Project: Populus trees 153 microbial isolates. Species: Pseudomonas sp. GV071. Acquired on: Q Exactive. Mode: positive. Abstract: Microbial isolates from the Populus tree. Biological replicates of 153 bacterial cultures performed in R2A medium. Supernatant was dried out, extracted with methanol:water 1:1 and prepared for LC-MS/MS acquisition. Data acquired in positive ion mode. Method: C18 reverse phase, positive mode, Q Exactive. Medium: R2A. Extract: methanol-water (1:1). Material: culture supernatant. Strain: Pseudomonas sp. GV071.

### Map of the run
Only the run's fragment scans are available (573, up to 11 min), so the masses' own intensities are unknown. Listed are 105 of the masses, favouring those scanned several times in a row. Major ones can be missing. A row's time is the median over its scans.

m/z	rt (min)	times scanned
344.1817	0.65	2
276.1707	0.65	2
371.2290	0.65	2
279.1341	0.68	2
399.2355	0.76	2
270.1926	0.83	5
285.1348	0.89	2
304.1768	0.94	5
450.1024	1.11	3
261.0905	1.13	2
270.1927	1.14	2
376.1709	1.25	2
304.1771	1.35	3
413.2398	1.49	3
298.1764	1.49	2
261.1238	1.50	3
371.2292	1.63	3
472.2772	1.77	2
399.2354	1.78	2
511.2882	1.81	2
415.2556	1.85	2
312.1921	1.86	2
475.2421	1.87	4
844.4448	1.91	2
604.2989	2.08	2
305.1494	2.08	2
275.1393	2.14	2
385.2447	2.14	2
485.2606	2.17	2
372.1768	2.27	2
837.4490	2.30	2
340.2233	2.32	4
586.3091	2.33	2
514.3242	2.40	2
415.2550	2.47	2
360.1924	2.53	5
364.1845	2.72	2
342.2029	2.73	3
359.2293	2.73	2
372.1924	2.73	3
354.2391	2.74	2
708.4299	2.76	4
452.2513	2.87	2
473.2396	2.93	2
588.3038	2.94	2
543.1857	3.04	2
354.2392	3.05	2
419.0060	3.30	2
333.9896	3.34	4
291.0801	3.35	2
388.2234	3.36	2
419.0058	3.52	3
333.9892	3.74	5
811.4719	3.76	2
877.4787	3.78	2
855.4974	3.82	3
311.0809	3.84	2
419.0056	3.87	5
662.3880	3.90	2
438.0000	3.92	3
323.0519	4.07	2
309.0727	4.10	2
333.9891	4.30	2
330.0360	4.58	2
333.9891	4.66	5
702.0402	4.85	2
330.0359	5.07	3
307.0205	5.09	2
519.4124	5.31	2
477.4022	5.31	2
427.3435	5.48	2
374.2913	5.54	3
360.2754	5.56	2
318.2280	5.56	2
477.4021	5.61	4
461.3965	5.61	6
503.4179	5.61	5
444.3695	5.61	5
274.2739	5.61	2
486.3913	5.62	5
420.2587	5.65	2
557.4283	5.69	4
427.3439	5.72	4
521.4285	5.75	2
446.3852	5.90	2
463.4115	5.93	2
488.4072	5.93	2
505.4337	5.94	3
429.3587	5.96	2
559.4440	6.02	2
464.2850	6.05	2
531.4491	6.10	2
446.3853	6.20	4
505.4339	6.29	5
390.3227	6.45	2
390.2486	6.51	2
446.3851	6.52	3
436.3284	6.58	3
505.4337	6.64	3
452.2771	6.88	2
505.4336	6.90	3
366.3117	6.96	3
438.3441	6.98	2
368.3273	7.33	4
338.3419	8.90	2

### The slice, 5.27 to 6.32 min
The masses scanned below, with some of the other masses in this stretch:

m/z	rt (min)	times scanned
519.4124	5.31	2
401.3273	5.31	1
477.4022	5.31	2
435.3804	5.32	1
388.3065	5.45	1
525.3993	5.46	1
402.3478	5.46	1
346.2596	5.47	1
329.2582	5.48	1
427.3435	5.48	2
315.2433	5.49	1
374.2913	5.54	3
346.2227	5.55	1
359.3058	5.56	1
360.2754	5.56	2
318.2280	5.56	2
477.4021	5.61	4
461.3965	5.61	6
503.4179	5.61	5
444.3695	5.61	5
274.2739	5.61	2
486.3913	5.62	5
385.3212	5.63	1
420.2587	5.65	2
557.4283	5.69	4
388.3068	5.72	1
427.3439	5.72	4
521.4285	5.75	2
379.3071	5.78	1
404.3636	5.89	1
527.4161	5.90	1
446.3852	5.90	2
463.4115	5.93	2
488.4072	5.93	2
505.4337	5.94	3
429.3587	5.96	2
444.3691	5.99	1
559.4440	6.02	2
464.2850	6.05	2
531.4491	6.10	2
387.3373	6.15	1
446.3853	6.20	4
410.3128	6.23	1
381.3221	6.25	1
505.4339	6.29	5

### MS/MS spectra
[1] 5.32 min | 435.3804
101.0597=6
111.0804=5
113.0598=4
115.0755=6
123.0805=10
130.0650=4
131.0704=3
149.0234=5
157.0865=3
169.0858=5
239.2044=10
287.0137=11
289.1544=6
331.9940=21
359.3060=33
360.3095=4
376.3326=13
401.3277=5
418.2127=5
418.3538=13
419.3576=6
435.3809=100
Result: Mass differences fit NH3 to 418.3538. Small ions: 157.0865 C8H13O3+, 131.0704 C6H11O3+, 130.0650 C9H8N+, 123.0805 C8H11O+, 115.0755 C6H11O2+, 113.0598 C6H9O2+, 111.0804 C7H11O+, 101.0597 C5H9O2+.

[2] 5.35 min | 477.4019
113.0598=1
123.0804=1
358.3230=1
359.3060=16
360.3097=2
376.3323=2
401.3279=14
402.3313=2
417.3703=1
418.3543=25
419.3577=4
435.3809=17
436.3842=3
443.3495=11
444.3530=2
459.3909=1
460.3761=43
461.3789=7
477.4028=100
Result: Mass differences fit NH3 to 460.3761. Ranked ion formulas (unconfirmed): C24H53N4O5+ 0.10.

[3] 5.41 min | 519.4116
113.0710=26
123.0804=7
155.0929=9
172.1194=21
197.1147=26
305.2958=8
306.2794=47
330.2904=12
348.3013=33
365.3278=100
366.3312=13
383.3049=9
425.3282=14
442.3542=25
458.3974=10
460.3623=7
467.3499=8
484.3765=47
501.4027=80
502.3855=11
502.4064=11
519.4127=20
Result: Mass differences fit NH3 to 502.3855, H2O to 501.4027. Small ions: 172.1194 C6H14N5O+, 155.0929 C6H11N4O+, 123.0804 C8H11O+, 113.0710 C5H9N2O+. Ranked ion formulas (unconfirmed): C27H51N8O2+ 0.18.

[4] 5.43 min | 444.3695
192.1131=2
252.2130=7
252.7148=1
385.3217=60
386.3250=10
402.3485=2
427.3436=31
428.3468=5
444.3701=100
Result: Mass differences fit NH3 to 427.3436.

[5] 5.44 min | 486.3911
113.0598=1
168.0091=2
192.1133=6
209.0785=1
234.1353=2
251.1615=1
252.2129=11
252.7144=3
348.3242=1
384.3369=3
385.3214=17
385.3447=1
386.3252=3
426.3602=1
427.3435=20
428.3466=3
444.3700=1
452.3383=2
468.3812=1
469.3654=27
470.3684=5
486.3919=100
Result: Mass differences fit NH3 to 469.3654. Ranked ion formulas (unconfirmed): C26H52N3O5+ 0.89. Top candidate: [M+H]+ of C26H51N3O5. Under C26H52N3O5+: assigned product ions: 469.3654 C26H49N2O5+, 427.3435 C25H47O5+, 385.3214 C25H41N2O+, 384.3369 C25H42N3+, 192.1133 C10H14N3O+.

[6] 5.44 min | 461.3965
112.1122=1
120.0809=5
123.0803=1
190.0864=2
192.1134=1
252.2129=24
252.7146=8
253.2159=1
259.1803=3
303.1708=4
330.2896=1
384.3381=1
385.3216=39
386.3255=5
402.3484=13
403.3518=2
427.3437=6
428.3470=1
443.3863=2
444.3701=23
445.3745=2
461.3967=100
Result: Mass differences fit NH3 to 444.3701. Small ions: 120.0809 C8H10N+.

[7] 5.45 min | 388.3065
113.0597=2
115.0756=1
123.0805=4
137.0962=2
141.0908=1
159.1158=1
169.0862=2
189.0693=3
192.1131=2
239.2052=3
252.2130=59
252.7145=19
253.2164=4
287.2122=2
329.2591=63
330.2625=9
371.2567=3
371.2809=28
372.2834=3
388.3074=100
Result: Mass differences fit NH3 to 371.2809. Small ions: 123.0805 C8H11O+.

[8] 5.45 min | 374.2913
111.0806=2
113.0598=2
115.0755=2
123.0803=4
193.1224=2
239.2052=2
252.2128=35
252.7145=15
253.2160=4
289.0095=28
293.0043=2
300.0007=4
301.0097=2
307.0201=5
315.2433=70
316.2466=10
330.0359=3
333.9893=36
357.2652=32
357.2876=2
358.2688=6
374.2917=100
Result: Mass differences fit NH3 to 357.2652. Small ions: 123.0803 C8H11O+.

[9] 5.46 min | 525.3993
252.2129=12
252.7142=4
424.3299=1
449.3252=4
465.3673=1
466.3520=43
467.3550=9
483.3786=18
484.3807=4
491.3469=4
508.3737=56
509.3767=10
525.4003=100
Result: Mass differences fit NH3 to 508.3737. Ranked ion formulas (unconfirmed): C28H53N4O5+ 0.58; C26H54N4NaO5+ 0.13. Under C28H53N4O5+: assigned product ions: 508.3737 C28H50N3O5+, 483.3786 C27H51N2O5+, 466.3520 C27H48NO5+.

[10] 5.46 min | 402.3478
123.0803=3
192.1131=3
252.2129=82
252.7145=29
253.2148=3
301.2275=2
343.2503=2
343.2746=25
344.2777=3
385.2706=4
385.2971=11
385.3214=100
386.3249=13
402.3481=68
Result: Best ion formula, uncertain: C25H44N3O+.

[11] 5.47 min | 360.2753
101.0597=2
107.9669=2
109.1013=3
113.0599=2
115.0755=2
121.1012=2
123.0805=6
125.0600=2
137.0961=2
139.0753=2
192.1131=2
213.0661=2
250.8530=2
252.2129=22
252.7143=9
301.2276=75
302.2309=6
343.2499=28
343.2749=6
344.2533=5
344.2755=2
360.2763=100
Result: Mass differences fit NH3 to 343.2499. Small ions: 123.0805 C8H11O+.

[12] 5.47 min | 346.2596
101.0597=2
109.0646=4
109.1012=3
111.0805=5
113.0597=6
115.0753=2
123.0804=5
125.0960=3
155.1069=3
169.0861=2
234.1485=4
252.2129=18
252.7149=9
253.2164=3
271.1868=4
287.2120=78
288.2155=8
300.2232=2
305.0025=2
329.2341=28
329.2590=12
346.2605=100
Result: Best ion formula, uncertain: C18H36NO5+. Another ion of the same compound would help confirm this.

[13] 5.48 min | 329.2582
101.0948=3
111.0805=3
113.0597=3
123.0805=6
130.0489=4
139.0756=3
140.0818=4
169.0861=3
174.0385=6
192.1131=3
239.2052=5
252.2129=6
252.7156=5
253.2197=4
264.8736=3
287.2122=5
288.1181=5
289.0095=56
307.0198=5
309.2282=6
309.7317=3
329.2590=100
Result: Small ions: 123.0805 C8H11O+, 113.0597 C6H9O2+, 111.0805 C7H11O+.

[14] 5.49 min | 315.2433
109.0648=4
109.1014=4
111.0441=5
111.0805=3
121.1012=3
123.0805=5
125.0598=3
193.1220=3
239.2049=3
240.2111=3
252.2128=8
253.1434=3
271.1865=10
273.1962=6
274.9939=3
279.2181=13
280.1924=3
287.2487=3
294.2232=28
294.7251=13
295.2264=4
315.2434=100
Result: Mass differences fit CO to 287.2487, C3H6 to 273.1962, C2H5NO2 to 240.2111. Small ions: 123.0805 C8H11O+, 121.1012 C9H13+, 111.0805 C7H11O+, 111.0441 C6H7O2+, 109.1014 C8H13+, 109.0648 C7H9O+.

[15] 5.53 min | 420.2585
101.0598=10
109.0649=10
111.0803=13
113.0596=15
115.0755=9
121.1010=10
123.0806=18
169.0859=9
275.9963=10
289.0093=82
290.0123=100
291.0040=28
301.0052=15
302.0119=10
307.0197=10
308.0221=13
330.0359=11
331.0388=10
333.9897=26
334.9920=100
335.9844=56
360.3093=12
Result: Best ion formula, uncertain: C20H38NO8+. A better scan would help confirm this. Much of the strong signal is not assigned to this ion.

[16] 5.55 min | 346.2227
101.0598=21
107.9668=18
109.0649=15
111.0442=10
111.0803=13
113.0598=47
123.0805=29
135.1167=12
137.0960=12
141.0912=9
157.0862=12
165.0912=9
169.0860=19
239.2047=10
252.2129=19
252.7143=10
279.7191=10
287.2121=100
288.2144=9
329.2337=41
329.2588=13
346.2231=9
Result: Small ions: 157.0862 C8H13O3+, 141.0912 C8H13O2+, 137.0960 C9H13O+, 135.1167 C10H15+, 123.0805 C8H11O+, 113.0598 C6H9O2+, 111.0803 C7H11O+, 111.0442 C6H7O2+, 109.0649 C7H9O+, 101.0598 C5H9O2+.

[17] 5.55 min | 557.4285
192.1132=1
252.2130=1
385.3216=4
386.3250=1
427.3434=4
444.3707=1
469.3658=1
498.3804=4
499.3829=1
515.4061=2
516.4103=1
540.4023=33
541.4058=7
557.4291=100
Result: Mass differences fit NH3 to 540.4023. Ranked ion formulas (unconfirmed): C32H56F3N2O2+ 0.32; C29H57N4O6+ 0.29.

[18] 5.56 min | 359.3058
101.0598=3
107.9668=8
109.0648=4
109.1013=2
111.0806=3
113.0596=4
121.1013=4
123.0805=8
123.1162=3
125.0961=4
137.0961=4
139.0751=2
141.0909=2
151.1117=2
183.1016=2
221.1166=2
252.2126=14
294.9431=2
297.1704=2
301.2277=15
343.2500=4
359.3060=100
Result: Best ion formula, uncertain: C23H39N2O+. Another ion of the same compound would help confirm this.

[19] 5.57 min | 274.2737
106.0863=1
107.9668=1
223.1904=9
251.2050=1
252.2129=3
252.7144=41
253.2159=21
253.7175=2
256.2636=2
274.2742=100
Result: Best ion formula, uncertain: C16H36NO2+.

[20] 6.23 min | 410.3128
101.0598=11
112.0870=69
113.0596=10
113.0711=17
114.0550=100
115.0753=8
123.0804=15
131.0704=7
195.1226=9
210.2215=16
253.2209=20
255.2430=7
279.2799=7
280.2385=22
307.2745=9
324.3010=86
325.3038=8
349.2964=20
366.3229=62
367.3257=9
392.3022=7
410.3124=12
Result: Mass differences fit CO2 to 366.3229. Ranked ion formulas (unconfirmed): C21H40N5O3+ 0.88. Top candidate: [M+H]+ of C21H39N5O3. Under C21H40N5O3+: fragments: 392.3022 C21H38N5O2+, 366.3229 C20H40N5O+, 349.2964 C20H37N4O+, 324.3010 C19H38N3O+, 307.2745 C19H35N2O+, 280.2385 C16H30N3O+, 279.2799 C18H35N2+, 255.2430 C15H31N2O+, 210.2215 C14H28N+, 131.0704 C6H11O3+, 123.0804 C8H11O+, 115.0753 C6H11O2+, 114.0550 C5H8NO2+, 113.0711 C5H9N2O+, 113.0596 C6H9O2+, 112.0870 C5H10N3+, 101.0598 C5H9O2+.

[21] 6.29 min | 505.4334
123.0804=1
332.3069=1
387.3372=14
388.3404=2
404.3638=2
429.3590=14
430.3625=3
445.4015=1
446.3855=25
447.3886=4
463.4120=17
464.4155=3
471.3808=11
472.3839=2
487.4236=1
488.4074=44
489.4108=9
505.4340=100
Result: Mass differences fit NH3 to 488.4074. Ranked ion formulas (unconfirmed): C26H57N4O5+ 0.10.

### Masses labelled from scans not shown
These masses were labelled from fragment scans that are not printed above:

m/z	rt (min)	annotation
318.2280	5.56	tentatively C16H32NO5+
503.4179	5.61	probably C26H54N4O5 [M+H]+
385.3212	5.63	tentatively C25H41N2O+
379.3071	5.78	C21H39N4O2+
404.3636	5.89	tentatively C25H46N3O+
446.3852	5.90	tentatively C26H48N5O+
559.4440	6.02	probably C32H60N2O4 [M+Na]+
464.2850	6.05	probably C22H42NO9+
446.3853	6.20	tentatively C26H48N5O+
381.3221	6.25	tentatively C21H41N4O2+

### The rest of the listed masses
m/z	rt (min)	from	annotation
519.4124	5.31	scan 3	not assigned
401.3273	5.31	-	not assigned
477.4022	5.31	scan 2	not assigned
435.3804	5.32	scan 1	not assigned
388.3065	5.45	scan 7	not assigned
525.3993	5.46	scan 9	not assigned
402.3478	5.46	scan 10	tentatively C25H44N3O+
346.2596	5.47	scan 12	tentatively C18H36NO5+
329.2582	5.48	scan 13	not assigned
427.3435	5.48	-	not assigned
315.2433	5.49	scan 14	not assigned
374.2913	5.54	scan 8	not assigned
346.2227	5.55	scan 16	not assigned
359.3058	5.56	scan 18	tentatively C23H39N2O+
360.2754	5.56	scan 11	not assigned
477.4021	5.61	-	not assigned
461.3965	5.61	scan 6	not assigned
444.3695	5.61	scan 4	not assigned
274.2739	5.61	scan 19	tentatively C16H36NO2+
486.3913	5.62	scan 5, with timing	probably [M+H-NH3]+ of the molecule that gives 503.4179 (C26H54N4O5)
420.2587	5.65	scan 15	tentatively C20H38NO8+ (the spectrum may be mixed)
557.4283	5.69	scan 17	not assigned
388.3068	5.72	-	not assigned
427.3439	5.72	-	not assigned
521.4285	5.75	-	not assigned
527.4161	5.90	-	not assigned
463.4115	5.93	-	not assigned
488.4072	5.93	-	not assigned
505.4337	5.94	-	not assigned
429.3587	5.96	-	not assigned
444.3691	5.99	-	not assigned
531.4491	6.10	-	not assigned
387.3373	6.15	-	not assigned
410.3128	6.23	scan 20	not assigned
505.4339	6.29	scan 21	not assigned

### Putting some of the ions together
- At 5.61 min, 2 masses probably come from one molecule, C26H54N4O5: 503.4179 [M+H]+ and 486.3913 [M+H-NH3]+.